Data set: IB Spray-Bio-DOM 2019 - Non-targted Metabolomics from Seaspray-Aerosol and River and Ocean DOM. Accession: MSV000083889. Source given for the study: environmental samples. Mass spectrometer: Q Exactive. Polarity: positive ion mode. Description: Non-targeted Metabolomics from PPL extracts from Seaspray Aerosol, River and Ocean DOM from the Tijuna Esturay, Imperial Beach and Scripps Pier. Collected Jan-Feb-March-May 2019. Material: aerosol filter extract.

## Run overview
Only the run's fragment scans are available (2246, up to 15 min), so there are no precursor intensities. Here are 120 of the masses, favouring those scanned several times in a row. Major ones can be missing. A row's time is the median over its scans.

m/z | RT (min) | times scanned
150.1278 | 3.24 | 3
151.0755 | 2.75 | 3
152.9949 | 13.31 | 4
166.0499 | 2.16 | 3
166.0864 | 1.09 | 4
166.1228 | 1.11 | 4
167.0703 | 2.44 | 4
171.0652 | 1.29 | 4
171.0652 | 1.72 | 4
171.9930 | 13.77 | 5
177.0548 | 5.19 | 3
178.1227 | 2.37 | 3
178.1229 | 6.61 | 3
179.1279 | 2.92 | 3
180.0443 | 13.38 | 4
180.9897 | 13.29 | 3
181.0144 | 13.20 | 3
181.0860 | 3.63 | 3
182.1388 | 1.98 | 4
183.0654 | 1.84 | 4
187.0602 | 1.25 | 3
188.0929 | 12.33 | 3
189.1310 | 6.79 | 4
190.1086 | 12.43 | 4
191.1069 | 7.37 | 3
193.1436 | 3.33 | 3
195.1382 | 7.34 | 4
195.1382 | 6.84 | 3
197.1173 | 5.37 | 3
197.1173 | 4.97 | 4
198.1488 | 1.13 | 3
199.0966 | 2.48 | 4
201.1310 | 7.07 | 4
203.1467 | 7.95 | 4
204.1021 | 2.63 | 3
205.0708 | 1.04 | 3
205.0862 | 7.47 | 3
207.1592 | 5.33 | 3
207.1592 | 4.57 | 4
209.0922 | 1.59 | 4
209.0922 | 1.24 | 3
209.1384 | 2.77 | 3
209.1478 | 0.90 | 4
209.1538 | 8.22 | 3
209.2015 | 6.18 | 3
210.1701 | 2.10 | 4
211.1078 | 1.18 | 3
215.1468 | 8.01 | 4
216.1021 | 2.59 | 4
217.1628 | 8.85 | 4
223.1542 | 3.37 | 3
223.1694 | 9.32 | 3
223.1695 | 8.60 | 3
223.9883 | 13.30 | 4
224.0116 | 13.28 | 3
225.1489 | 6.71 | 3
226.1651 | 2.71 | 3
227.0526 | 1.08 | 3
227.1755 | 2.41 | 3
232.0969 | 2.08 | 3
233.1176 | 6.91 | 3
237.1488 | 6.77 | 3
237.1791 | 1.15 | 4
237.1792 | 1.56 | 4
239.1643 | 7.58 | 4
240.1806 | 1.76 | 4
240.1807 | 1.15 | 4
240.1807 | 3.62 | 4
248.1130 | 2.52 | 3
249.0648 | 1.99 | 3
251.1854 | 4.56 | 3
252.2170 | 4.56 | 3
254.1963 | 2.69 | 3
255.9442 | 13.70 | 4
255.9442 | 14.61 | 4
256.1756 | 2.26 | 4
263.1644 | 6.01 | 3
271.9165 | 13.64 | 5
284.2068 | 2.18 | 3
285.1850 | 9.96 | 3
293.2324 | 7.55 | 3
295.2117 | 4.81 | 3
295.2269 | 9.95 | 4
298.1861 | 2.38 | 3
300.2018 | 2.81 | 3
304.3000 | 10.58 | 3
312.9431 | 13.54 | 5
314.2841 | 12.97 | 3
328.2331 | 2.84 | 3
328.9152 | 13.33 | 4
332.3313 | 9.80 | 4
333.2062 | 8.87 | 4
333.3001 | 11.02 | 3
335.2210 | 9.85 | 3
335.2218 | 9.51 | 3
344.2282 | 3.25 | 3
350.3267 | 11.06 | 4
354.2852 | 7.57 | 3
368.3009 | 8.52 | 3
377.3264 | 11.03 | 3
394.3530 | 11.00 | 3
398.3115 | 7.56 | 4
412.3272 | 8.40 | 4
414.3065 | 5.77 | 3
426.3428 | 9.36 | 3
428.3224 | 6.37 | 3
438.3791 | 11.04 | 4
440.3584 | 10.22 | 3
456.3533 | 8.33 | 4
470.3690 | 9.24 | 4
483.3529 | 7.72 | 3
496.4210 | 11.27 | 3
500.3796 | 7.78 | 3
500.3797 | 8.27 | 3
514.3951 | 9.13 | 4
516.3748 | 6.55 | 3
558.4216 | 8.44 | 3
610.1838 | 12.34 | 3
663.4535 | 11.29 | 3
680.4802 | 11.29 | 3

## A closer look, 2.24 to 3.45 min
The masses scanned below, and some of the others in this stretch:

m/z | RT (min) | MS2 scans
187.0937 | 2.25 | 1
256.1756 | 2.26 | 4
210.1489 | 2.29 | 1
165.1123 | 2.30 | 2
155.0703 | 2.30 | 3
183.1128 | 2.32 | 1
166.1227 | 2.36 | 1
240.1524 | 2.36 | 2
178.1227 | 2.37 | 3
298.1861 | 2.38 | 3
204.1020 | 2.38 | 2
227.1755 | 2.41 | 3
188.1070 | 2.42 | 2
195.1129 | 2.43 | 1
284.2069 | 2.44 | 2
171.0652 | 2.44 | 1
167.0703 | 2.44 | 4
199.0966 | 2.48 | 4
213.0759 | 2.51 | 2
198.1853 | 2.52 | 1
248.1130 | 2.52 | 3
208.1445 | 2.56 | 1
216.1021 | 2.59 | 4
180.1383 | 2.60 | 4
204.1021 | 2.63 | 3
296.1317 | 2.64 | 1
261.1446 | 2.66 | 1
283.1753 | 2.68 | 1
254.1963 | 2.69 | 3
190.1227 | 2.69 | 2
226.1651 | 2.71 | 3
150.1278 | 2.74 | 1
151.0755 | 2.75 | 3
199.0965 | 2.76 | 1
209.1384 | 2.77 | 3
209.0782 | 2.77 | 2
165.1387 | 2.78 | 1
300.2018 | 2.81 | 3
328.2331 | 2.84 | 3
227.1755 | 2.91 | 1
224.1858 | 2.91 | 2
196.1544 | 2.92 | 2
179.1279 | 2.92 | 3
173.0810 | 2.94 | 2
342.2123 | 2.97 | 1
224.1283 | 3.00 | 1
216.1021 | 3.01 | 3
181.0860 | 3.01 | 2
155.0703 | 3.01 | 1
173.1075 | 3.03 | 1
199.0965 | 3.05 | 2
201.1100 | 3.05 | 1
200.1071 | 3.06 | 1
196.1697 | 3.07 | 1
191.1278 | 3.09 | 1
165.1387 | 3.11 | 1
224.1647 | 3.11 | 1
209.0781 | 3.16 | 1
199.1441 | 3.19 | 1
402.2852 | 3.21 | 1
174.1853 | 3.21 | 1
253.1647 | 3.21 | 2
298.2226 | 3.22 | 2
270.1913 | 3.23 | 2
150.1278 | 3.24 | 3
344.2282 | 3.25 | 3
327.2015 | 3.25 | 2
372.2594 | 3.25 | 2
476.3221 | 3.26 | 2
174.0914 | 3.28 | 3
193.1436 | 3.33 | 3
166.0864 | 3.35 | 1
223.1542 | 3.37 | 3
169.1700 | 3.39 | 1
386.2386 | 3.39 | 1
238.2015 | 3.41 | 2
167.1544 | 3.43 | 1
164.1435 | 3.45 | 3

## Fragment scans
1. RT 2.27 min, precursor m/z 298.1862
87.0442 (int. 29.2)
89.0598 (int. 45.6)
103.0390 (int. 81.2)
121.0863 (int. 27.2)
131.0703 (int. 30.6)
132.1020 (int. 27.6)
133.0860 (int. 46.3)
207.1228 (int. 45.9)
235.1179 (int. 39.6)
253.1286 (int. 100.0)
The ion is C12H28NO7+. Likely class: Carboxylic acids and derivatives.
Peaks:
  253.1286 = C10H21O7+ (C2H7N lost)
  235.1179 = C10H19O6+
  207.1228 = C9H19O5+ (C3H9NO2 lost)
  133.0860 = C6H13O3+
  131.0703 = C6H11O3+
  103.0390 = C4H7O3+
  89.0598 = C4H9O2+
  87.0442 = C4H7O2+

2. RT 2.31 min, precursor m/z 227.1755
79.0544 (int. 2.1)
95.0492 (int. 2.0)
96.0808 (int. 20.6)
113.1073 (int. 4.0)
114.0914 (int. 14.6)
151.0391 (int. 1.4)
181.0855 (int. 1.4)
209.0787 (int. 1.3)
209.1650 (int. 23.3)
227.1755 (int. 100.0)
The ion is C12H23N2O2+.
Peaks:
  227.1755 = precursor
  209.1650 = C12H21N2O+ (H2O lost)
  114.0914 = C6H12NO+
  113.1073 = C6H13N2+
  96.0808 = C6H10N+
  95.0492 = C6H7O+
  79.0544 = C6H7+

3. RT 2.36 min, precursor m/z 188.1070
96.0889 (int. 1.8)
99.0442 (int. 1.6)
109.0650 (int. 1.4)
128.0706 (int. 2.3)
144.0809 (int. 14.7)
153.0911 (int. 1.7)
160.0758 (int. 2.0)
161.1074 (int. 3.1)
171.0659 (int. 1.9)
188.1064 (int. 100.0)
Ion formula probably C12H14NO+.
Peaks:
  188.1064 = precursor
  160.0758 = C10H10NO+ (C2H4 lost)
  144.0809 = C10H10N+ (C2H4O lost)
  109.0650 = C7H9O+ (C5H5N lost)

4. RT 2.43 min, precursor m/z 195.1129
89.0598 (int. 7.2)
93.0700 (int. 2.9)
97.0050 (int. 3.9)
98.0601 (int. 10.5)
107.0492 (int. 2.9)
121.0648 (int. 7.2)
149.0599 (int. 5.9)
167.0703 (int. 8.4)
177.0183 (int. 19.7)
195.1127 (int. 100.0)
The ion is C10H15N2O2+.
Peaks:
  195.1127 = precursor
  149.0599 = C9H9O2+ (CH6N2 lost)
  121.0648 = C8H9O+ (C2H6N2O lost)
  107.0492 = C7H7O+ (C3H8N2O lost)
  98.0601 = C5H8NO+ (C5H7NO lost)
  93.0700 = C7H9+

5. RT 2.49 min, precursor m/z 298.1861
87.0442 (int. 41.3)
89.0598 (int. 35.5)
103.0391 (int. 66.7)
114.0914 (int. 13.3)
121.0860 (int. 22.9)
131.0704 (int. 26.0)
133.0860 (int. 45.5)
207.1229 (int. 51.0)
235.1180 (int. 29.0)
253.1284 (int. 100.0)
Likely formula C12H24O7 ([M+NH4]+, ion C12H28NO7+). Likely class: Carboxylic acids and derivatives.
Peaks:
  253.1284 = C10H21O7+ (C2H7N lost)
  235.1180 = C10H19O6+
  207.1229 = C9H19O5+ (C3H9NO2 lost)
  133.0860 = C6H13O3+
  131.0704 = C6H11O3+
  103.0391 = C4H7O3+
  89.0598 = C4H9O2+
  87.0442 = C4H7O2+
Chance of each structure for C12H24O7 [M+NH4]+:
  CCOC(=O)COCCOCCOCCOCCO 0.48
  none of these 0.52

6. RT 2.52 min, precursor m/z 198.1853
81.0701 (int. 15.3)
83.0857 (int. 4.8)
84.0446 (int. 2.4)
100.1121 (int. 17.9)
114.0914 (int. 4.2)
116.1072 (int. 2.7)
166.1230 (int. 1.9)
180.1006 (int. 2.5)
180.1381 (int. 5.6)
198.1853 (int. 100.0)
Likely formula C12H23NO ([M+H]+, ion C12H24NO+).
Peaks:
  198.1853 = precursor
  116.1072 = C6H14NO+ (C6H10 lost)
  114.0914 = C6H12NO+ (C6H12 lost)
  100.1121 = C6H14N+ (C6H10O lost)
  84.0446 = C4H6NO+
  83.0857 = C6H11+
  81.0701 = C6H9+

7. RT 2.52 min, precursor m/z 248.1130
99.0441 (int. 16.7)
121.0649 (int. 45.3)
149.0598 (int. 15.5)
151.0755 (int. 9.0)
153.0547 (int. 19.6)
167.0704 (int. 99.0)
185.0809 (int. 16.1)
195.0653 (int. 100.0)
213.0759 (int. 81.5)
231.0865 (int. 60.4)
Likely formula C10H14O6 ([M+NH4]+, ion C10H18NO6+).
Peaks:
  231.0865 = C10H15O6+ (NH3 lost)
  213.0759 = C10H13O5+ (H2O + NH3 lost)
  195.0653 = C10H11O4+ (2 H2O + NH3 lost)
  185.0809 = C9H13O4+ (CH5NO2 lost)
  167.0704 = C9H11O3+
  153.0547 = C8H9O3+
  151.0755 = C9H11O2+
  149.0598 = C9H9O2+
  121.0649 = C8H9O+
  99.0441 = C5H7O2+

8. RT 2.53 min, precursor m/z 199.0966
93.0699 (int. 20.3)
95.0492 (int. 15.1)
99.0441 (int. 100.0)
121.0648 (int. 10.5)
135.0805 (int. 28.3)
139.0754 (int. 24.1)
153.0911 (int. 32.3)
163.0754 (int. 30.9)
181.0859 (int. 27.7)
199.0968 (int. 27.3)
Likely formula C10H14O4 ([M+H]+, ion C10H15O4+).
Peaks:
  199.0968 = precursor
  181.0859 = C10H13O3+ (H2O lost)
  163.0754 = C10H11O2+ (2 H2O lost)
  153.0911 = C9H13O2+ (CH2O2 lost)
  139.0754 = C8H11O2+ (C2H4O2 lost)
  135.0805 = C9H11O+ (CH2O2 + H2O lost)
  121.0648 = C8H9O+ (C2H6O3 lost)
  99.0441 = C5H7O2+
  95.0492 = C6H7O+
  93.0699 = C7H9+
Chance of each structure for C10H14O4 [M+H]+:
  1-(2-methyl-5-oxooxolan-2-yl)pentane-1,4-dione, CC(=O)CCC(=O)C1(C)CCC(=O)O1 0.20
  none of these 0.80

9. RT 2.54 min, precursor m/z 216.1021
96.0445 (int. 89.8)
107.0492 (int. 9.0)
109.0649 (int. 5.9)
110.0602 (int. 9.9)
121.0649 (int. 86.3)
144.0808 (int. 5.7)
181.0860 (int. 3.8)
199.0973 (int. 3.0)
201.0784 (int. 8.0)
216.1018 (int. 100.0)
The ion is C13H14NO2+.
Peaks:
  216.1018 = precursor
  144.0808 = C10H10N+ (C3H4O2 lost)
  121.0649 = C8H9O+ (C5H5NO lost)
  110.0602 = C6H8NO+
  109.0649 = C7H9O+
  107.0492 = C7H7O+
  96.0445 = C5H6NO+

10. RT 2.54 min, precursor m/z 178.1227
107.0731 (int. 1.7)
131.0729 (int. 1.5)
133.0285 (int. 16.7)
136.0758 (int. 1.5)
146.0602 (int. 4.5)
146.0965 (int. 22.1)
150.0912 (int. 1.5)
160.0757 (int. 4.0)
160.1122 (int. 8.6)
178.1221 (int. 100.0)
Likely formula C11H15NO ([M+H]+, ion C11H16NO+).
Peaks:
  178.1221 = precursor
  160.1122 = C11H14N+ (H2O lost)
  150.0912 = C9H12NO+ (C2H4 lost)
  146.0965 = C10H12N+ (CH4O lost)
  136.0758 = C8H10NO+ (C3H6 lost)

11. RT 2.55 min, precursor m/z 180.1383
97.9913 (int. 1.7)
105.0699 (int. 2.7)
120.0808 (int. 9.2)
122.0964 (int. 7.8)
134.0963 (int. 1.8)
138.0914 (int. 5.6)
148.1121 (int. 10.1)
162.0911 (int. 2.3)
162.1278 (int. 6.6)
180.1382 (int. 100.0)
The ion is C11H18NO+. May be an in-source fragment.
Peaks:
  180.1382 = precursor
  162.1278 = C11H16N+ (H2O lost)
  148.1121 = C10H14N+ (CH4O lost)
  138.0914 = C8H12NO+ (C3H6 lost)
  134.0963 = C9H12N+ (C2H6O lost)
  122.0964 = C8H12N+ (C3H6O lost)
  120.0808 = C8H10N+ (C3H8O lost)
  105.0699 = C8H9+ (C3H9NO lost)

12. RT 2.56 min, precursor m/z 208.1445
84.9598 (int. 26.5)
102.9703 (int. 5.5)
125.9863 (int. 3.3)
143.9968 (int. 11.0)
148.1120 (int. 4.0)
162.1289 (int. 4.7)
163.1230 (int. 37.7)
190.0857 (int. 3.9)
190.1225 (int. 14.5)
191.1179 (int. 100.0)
The ion is C11H18N3O+.
Peaks:
  191.1179 = C11H15N2O+ (NH3 lost)
  163.1230 = C10H15N2+ (CH3NO lost)
  148.1120 = C10H14N+ (CH4N2O lost)

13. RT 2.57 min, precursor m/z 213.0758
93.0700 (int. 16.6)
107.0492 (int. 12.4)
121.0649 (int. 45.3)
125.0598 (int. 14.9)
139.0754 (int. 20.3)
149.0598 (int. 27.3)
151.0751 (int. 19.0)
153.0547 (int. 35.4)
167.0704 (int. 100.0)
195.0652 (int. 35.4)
Appears at about the same time as scan 7, and together they fit one molecule, C10H14O6, as [M+NH4]+ there and [M+H-H2O]+ here. The ion is then C10H13O5+.
Peaks:
  195.0652 = C10H11O4+ (H2O lost)
  167.0704 = C9H11O3+ (CH2O2 lost)
  153.0547 = C8H9O3+ (C2H4O2 lost)
  149.0598 = C9H9O2+ (CH2O2 + H2O lost)
  139.0754 = C8H11O2+ (C2H2O3 lost)
  125.0598 = C7H9O2+ (C3H4O3 lost)
  121.0649 = C8H9O+ (C2H4O4 lost)
  107.0492 = C7H7O+
  93.0700 = C7H9+

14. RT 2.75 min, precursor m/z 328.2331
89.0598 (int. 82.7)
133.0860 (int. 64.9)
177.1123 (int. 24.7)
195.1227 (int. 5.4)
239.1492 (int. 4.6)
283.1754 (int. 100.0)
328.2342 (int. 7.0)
Tentatively CCOCCOCCOCCOCCOCCOCCO (C14H30O7, [M+NH4]+). Likely class: Organooxygen compounds.
Peaks:
  328.2342 = precursor
  283.1754 = C12H27O7+ (C2H7N lost)
  239.1492 = C10H23O6+ (C4H11NO lost)
  195.1227 = C8H19O5+
  177.1123 = C8H17O4+
  133.0860 = C6H13O3+
  89.0598 = C4H9O2+
Chance of each structure for C14H30O7 [M+NH4]+:
  CCOCCOCCOCCOCCOCCOCCO 0.63
  none of these 0.37

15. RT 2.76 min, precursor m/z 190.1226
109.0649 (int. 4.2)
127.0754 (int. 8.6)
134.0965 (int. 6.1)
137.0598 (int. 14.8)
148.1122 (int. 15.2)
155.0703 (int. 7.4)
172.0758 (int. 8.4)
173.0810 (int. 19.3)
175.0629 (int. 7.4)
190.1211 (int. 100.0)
Mass differences fit C2H2O to 148.1122. Small ions: 148.1122 C10H14N+, 134.0965 C9H12N+, 109.0649 C7H9O+. No formula scored well. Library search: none.

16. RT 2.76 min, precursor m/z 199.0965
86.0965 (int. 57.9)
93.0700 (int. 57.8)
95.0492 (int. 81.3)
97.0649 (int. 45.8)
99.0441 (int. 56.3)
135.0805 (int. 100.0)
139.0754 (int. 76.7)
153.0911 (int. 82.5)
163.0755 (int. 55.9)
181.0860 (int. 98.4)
Mass differences fit H2O to 181.0860, CH2O2 to 153.0911, C2H4O2 to 139.0754, CH2O2 + H2O to 135.0805. Small ions: 153.0911 C9H13O2+, 139.0754 C8H11O2+, 135.0805 C9H11O+, 99.0441 C5H7O2+, 97.0649 C6H9O+, 95.0492 C6H7O+, 93.0700 C7H9+. No formula scored well. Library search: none.

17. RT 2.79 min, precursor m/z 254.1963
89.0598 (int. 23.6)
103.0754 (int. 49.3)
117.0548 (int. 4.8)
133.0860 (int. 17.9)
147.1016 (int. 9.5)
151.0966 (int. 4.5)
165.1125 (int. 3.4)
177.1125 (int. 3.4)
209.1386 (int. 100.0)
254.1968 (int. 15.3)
Likely formula C11H24O5 ([M+NH4]+, ion C11H28NO5+). Likely class: Organooxygen compounds.
Peaks:
  254.1968 = precursor
  209.1386 = C9H21O5+ (C2H7N lost)
  151.0966 = C6H15O4+
  133.0860 = C6H13O3+
  117.0548 = C5H9O3+
  103.0754 = C5H11O2+
  89.0598 = C4H9O2+
Chance of each structure for C11H24O5 [M+NH4]+:
  1-[2-[2-(2-ethoxyethoxy)ethoxy]ethoxy]-2-methoxyethane, CCOCCOCCOCCOCCOC 0.21
  none of these 0.79

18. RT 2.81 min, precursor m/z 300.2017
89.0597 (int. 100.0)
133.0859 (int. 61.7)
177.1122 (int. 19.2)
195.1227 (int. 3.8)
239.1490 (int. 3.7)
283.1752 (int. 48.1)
Likely Hexaethylene glycol, OCCOCCOCCOCCOCCOCCO (C12H26O7, [M+NH4]+). Likely class: Organooxygen compounds.
Peaks:
  283.1752 = C12H27O7+ (NH3 lost)
  133.0859 = C6H13O3+ (piece *CCOCCOCCO)
  89.0597 = C4H9O2+ (piece *CCOCCO)
Chance of each structure for C12H26O7 [M+NH4]+:
  Hexaethylene glycol, OCCOCCOCCOCCOCCOCCO 0.77
  none of these 0.23

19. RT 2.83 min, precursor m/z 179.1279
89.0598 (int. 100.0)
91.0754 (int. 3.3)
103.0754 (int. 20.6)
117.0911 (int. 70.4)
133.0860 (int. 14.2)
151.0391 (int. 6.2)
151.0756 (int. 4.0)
Tentatively 2-[2-(2-Ethoxyethoxy)ethoxy]ethanol, CCOCCOCCOCCO (C8H18O4, [M+H]+). Likely class: Organooxygen compounds.
Peaks:
  133.0860 = C6H13O3+ (C2H6O lost)
  117.0911 = C6H13O2+ (C2H6O2 lost)
  103.0754 = C5H11O2+ (C3H8O2 lost)
  89.0598 = C4H9O2+ (C4H10O2 lost)
Chance of each structure for C8H18O4 [M+H]+:
  2-[2-(2-Ethoxyethoxy)ethoxy]ethanol, CCOCCOCCOCCO 0.59
  2-(2-(2-ethoxyethoxy)ethoxy)ethanol, COCCOCCOCCOC 0.10
  none of these 0.31

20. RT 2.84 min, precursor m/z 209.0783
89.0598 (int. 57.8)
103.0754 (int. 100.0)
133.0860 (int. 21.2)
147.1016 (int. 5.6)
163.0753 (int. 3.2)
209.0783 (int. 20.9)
Ion formula probably C9H14NaO4+.
Peaks:
  209.0783 = precursor
  133.0860 = C6H13O3+ (C3HNaO lost)
  103.0754 = C5H11O2+
  89.0598 = C4H9O2+

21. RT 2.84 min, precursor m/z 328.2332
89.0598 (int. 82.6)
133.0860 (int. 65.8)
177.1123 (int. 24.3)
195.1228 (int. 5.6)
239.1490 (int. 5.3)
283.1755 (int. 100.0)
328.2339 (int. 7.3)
Tentatively CCOCCOCCOCCOCCOCCOCCO (C14H30O7, [M+NH4]+). Likely class: Organooxygen compounds.
Peaks:
  328.2339 = precursor
  283.1755 = C12H27O7+ (C2H7N lost)
  239.1490 = C10H23O6+ (C4H11NO lost)
  195.1228 = C8H19O5+
  177.1123 = C8H17O4+
  133.0860 = C6H13O3+
  89.0598 = C4H9O2+
Chance of each structure for C14H30O7 [M+NH4]+:
  CCOCCOCCOCCOCCOCCOCCO 0.63
  none of these 0.37

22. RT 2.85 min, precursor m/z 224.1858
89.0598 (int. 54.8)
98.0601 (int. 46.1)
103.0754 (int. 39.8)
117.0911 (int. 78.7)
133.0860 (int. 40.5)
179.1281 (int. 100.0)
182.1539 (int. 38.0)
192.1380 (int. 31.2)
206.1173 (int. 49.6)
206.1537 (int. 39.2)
Ion formula probably C10H26NO4+.

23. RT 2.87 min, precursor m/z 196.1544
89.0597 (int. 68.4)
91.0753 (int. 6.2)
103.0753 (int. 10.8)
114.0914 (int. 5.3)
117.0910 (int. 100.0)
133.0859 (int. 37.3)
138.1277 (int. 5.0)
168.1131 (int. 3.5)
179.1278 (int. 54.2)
Appears at about the same time as scan 19, and together they fit one molecule, C8H18O4, as [M+H]+ there and [M+NH4]+ here. Likely 2-[2-(2-Ethoxyethoxy)ethoxy]ethanol, CCOCCOCCOCCO (C8H18O4, [M+NH4]+). Likely class: Organooxygen compounds.
Peaks:
  179.1278 = C8H19O4+ (NH3 lost)
  133.0859 = C6H13O3+
  117.0910 = C6H13O2+ (piece *CCOCCOCC)
  103.0753 = C5H11O2+ (piece *COCCOCC)
  91.0753 = C4H11O2+
  89.0597 = C4H9O2+
Chance of each structure for C8H18O4 [M+NH4]+:
  2-[2-(2-Ethoxyethoxy)ethoxy]ethanol, CCOCCOCCOCCO 0.74
  none of these 0.26

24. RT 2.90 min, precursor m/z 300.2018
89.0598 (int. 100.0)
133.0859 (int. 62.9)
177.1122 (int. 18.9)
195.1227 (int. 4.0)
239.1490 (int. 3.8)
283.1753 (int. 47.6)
Likely Hexaethylene glycol, OCCOCCOCCOCCOCCOCCO (C12H26O7, [M+NH4]+). Likely class: Organooxygen compounds.
Peaks:
  283.1753 = C12H27O7+ (NH3 lost)
  195.1227 = C8H19O5+ (piece *OCCOCCOCCOCCO)
  133.0859 = C6H13O3+ (piece *CCOCCOCCO)
  89.0598 = C4H9O2+ (piece *CCOCCO)
Chance of each structure for C12H26O7 [M+NH4]+:
  Hexaethylene glycol, OCCOCCOCCOCCOCCOCCO 0.77
  none of these 0.23

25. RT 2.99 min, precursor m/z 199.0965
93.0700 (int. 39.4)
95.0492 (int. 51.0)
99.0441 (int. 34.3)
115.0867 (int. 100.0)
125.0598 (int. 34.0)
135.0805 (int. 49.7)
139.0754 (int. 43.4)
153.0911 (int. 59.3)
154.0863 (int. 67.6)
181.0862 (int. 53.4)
Mass differences fit H2O to 181.0862, CH2O2 to 153.0911, C2H4O2 to 139.0754, CH2O2 + H2O to 135.0805. Small ions: 154.0863 C8H12NO2+, 153.0911 C9H13O2+, 139.0754 C8H11O2+, 135.0805 C9H11O+, 125.0598 C7H9O2+, 99.0441 C5H7O2+, 95.0492 C6H7O+, 93.0700 C7H9+. No formula scored well. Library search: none.

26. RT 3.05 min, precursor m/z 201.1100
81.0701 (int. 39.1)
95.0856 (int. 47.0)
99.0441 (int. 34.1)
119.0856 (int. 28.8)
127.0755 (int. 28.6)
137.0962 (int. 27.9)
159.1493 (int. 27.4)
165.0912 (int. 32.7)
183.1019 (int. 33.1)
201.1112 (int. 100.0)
[M+Na]+ of C8H18O4; a weak lead is 2-[2-(2-Ethoxyethoxy)ethoxy]ethanol, CCOCCOCCOCCO or something close to it. Likely class: Organooxygen compounds. This ion alone may not settle the call.
Peaks:
  201.1112 = precursor
  127.0755 = C7H11O2+
  99.0441 = C5H7O2+
  95.0856 = C7H11+
  81.0701 = C6H9+

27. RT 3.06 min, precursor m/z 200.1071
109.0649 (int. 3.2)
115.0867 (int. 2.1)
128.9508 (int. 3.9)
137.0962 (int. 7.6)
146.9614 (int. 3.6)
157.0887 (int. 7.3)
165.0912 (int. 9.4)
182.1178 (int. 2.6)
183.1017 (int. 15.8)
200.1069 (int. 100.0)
Ion formula probably C13H14NO+. May be an in-source fragment.

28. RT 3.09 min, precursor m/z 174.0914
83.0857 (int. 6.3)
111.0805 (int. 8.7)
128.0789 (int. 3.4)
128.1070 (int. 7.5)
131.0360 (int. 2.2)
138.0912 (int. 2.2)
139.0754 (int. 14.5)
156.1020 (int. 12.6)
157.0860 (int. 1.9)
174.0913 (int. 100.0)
Ion formula probably C11H12NO+. A better scan would help confirm this.

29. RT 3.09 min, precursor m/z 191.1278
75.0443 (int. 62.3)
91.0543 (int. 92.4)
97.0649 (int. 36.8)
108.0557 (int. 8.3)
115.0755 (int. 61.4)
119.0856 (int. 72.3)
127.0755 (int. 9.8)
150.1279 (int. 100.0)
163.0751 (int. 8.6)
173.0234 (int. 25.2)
Small ions: 115.0755 C6H11O2+, 108.0557 C5H6N3+, 75.0443 C3H7O2+. No formula scored well. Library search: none.

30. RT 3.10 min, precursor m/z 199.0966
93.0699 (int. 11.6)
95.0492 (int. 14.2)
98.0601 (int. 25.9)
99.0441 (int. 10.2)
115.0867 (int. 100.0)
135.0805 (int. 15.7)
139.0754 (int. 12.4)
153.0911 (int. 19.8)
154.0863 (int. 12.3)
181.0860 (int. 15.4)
Likely formula C10H14O4 ([M+H]+, ion C10H15O4+). Some main peaks are unassigned, so the spectrum may be mixed.

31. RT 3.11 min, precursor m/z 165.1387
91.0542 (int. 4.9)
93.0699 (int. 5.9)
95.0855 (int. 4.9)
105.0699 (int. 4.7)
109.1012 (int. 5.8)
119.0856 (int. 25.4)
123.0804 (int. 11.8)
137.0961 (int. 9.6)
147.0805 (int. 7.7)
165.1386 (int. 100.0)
Small ions: 119.0856 C9H11+, 109.1012 C8H13+, 105.0699 C8H9+, 95.0855 C7H11+, 93.0699 C7H9+, 91.0542 C7H7+. Commonly read as 91.0542 (benzyl or tropylium), though other structures fit. No formula scored well. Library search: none.

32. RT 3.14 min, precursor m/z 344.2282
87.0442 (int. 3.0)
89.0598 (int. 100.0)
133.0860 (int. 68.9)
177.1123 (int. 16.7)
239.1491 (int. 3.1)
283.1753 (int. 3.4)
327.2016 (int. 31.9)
Tentatively heptaethylene glycol, OCCOCCOCCOCCOCCOCCOCCO (C14H30O8, [M+NH4]+). Likely class: Organooxygen compounds.
Peaks:
  327.2016 = C14H31O8+ (NH3 lost)
  177.1123 = C8H17O4+
  133.0860 = C6H13O3+
  89.0598 = C4H9O2+
Chance of each structure for C14H30O8 [M+NH4]+:
  heptaethylene glycol, OCCOCCOCCOCCOCCOCCOCCO 0.56
  none of these 0.44

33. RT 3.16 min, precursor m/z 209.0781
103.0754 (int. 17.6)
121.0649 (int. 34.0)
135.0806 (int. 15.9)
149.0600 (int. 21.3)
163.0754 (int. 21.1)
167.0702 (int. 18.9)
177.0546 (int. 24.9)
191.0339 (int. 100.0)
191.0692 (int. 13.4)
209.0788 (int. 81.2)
Ion formula probably C9H14NaO4+. This spectrum alone may not be enough to confirm it.

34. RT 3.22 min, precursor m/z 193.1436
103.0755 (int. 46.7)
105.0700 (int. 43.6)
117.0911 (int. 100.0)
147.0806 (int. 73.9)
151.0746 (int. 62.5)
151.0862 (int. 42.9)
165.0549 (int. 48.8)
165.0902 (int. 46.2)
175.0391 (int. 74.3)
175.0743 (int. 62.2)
Likely formula C9H20O4 ([M+H]+, ion C9H21O4+).

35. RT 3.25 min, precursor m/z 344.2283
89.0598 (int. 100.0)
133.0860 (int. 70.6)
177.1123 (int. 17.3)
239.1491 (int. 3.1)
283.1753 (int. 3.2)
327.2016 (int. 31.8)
Tentatively heptaethylene glycol, OCCOCCOCCOCCOCCOCCOCCO (C14H30O8, [M+NH4]+). Likely class: Organooxygen compounds.
Peaks:
  327.2016 = C14H31O8+ (NH3 lost)
  177.1123 = C8H17O4+
  133.0860 = C6H13O3+
  89.0598 = C4H9O2+
Chance of each structure for C14H30O8 [M+NH4]+:
  heptaethylene glycol, OCCOCCOCCOCCOCCOCCOCCO 0.56
  none of these 0.44

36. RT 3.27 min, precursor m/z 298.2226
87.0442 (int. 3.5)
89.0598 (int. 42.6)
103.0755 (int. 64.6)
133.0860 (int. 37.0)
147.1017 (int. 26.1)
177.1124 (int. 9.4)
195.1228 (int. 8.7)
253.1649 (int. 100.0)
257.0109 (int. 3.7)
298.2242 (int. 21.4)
Likely formula C13H28O6 ([M+NH4]+, ion C13H32NO6+). Likely class: Organooxygen compounds.
Peaks:
  298.2242 = precursor
  253.1649 = C11H25O6+ (C2H7N lost)
  195.1228 = C8H19O5+
  147.1017 = C7H15O3+
  133.0860 = C6H13O3+
  103.0755 = C5H11O2+
  89.0598 = C4H9O2+

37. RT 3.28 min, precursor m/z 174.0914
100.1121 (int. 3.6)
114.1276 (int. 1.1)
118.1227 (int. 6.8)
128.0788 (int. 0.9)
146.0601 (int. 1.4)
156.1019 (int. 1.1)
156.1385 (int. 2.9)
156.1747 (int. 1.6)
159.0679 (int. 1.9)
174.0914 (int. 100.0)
Ion formula probably C11H12NO+.

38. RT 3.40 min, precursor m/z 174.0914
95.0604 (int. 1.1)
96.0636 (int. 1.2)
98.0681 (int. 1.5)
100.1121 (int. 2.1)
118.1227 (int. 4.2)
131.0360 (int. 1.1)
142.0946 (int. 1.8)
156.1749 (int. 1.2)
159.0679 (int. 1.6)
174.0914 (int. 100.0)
Ion formula probably C11H12NO+.

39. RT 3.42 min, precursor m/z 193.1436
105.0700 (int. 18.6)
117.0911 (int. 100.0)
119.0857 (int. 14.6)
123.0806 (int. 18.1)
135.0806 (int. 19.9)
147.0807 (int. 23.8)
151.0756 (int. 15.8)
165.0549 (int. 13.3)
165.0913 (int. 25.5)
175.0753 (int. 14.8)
Likely formula C9H20O4 ([M+H]+, ion C9H21O4+).

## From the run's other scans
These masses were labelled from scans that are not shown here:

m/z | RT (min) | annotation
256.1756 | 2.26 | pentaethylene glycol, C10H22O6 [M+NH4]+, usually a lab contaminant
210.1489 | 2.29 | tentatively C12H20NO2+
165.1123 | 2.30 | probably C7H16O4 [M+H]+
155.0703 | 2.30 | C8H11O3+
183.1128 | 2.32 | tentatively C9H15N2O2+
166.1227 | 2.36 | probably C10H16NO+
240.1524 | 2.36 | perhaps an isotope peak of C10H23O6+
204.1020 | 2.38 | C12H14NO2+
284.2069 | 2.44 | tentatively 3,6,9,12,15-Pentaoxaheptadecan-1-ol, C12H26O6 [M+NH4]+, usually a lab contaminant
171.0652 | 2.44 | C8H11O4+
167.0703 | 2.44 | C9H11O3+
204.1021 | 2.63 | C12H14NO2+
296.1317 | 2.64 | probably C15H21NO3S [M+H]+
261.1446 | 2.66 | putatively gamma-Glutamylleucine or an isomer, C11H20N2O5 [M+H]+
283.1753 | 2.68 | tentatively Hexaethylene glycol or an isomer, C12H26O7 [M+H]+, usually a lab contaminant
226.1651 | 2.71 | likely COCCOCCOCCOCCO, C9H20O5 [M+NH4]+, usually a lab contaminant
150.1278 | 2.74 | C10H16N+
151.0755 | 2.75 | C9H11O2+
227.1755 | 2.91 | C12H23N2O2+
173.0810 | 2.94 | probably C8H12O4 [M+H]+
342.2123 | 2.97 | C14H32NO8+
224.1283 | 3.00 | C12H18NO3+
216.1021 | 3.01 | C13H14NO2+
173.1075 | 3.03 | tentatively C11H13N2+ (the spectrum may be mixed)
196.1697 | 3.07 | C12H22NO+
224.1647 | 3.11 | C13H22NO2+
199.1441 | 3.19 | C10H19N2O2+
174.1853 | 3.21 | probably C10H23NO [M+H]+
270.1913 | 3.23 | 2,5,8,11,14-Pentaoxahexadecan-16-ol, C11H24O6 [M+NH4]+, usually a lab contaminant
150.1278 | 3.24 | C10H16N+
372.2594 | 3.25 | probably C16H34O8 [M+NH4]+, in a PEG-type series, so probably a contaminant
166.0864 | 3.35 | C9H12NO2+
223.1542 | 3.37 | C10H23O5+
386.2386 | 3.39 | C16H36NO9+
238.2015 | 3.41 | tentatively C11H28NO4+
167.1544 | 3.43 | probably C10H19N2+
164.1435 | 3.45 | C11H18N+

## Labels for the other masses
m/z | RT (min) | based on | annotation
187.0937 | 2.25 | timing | probably [M+Na]+ of the molecule that gives 165.1123 (C7H16O4)
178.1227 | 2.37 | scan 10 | probably C11H15NO [M+H]+
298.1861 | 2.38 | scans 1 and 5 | probably C12H24O7 [M+NH4]+
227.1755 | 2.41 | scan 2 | C12H23N2O2+
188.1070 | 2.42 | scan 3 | tentatively C12H14NO+
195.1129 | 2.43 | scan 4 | C10H15N2O2+
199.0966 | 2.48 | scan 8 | probably C10H14O4 [M+H]+
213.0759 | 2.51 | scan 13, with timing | probably [M+H-H2O]+ of the molecule that gives 248.1130 (C10H14O6)
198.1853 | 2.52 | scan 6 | probably C12H23NO [M+H]+
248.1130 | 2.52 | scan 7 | probably C10H14O6 [M+NH4]+
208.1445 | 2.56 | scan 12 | C11H18N3O+
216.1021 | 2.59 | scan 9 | C13H14NO2+
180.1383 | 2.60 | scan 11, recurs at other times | C11H18NO+ (perhaps background, or a peak's tail)
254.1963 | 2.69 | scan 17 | probably C11H24O5 [M+NH4]+
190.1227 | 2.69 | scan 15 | unassigned
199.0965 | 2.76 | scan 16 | unassigned
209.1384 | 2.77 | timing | probably [M+H]+ of the molecule that gives 226.1651 (likely COCCOCCOCCOCCO), usually a lab contaminant
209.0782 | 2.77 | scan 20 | tentatively C9H14NaO4+
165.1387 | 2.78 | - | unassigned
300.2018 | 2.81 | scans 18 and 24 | likely Hexaethylene glycol, C12H26O7 [M+NH4]+, usually a lab contaminant
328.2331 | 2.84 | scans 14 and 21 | tentatively CCOCCOCCOCCOCCOCCOCCO, C14H30O7 [M+NH4]+, usually a lab contaminant
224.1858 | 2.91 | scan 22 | tentatively C10H26NO4+
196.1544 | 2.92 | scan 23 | likely 2-[2-(2-Ethoxyethoxy)ethoxy]ethanol, C8H18O4 [M+NH4]+, usually a lab contaminant
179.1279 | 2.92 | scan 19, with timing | probably [M+H]+ of the molecule that gives 196.1544 (likely 2-[2-(2-Ethoxyethoxy)ethoxy]ethanol), usually a lab contaminant
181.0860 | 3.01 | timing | probably [M+H-H2O]+ of the molecule that gives 199.0965 (C10H14O4)
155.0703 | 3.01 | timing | probably [M+H-H2O]+ of the molecule that gives 173.0810 (C8H12O4)
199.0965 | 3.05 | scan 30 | probably C10H14O4 [M+H]+ (the spectrum may be mixed)
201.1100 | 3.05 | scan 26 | tentatively 2-[2-(2-Ethoxyethoxy)ethoxy]ethanol or an isomer, C8H18O4 [M+Na]+, usually a lab contaminant
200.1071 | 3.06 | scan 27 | tentatively C13H14NO+
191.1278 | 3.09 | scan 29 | unassigned
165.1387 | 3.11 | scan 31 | unassigned
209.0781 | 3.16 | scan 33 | tentatively C9H14NaO4+
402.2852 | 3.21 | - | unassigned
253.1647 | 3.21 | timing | probably [M+H]+ of the molecule that gives 270.1913 (2,5,8,11,14-Pentaoxahexadecan-16-ol), usually a lab contaminant
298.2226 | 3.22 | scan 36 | probably C13H28O6 [M+NH4]+
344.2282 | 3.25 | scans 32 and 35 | tentatively heptaethylene glycol, C14H30O8 [M+NH4]+, usually a lab contaminant
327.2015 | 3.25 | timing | probably [M+H]+ of the molecule that gives 344.2282 (tentatively heptaethylene glycol), usually a lab contaminant
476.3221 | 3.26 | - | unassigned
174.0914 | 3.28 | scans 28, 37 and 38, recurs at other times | tentatively C11H12NO+ (perhaps background, or a peak's tail)
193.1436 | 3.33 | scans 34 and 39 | probably C9H20O4 [M+H]+
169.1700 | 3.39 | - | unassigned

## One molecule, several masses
- At 2.30 min, 2 masses probably come from one molecule, C7H16O4: 165.1123 [M+H]+ and 187.0937 [M+Na]+.
- At 2.52 min, 2 masses probably come from one molecule, C10H14O6: 248.1130 [M+NH4]+ and 213.0759 [M+H-H2O]+.
- At 2.71 min, 2 masses probably come from one molecule, likely COCCOCCOCCOCCO (C9H20O5), usually a lab contaminant: 226.1651 [M+NH4]+ and 209.1384 [M+H]+.
- At 2.92 min, 2 masses probably come from one molecule, likely 2-[2-(2-Ethoxyethoxy)ethoxy]ethanol (C8H18O4), usually a lab contaminant: 196.1544 [M+NH4]+ and 179.1279 [M+H]+.
- At 2.94 min, 2 masses probably come from one molecule, C8H12O4: 173.0810 [M+H]+ and 155.0703 [M+H-H2O]+.
- At 3.05 min, 2 masses probably come from one molecule, C10H14O4: 199.0965 [M+H]+ and 181.0860 [M+H-H2O]+.
- At 3.23 min, 2 masses probably come from one molecule, 2,5,8,11,14-Pentaoxahexadecan-16-ol (C11H24O6), usually a lab contaminant: 270.1913 [M+NH4]+ and 253.1647 [M+H]+.
- At 3.25 min, 2 masses probably come from one molecule, tentatively heptaethylene glycol (C14H30O8), usually a lab contaminant: 344.2282 [M+NH4]+ and 327.2015 [M+H]+.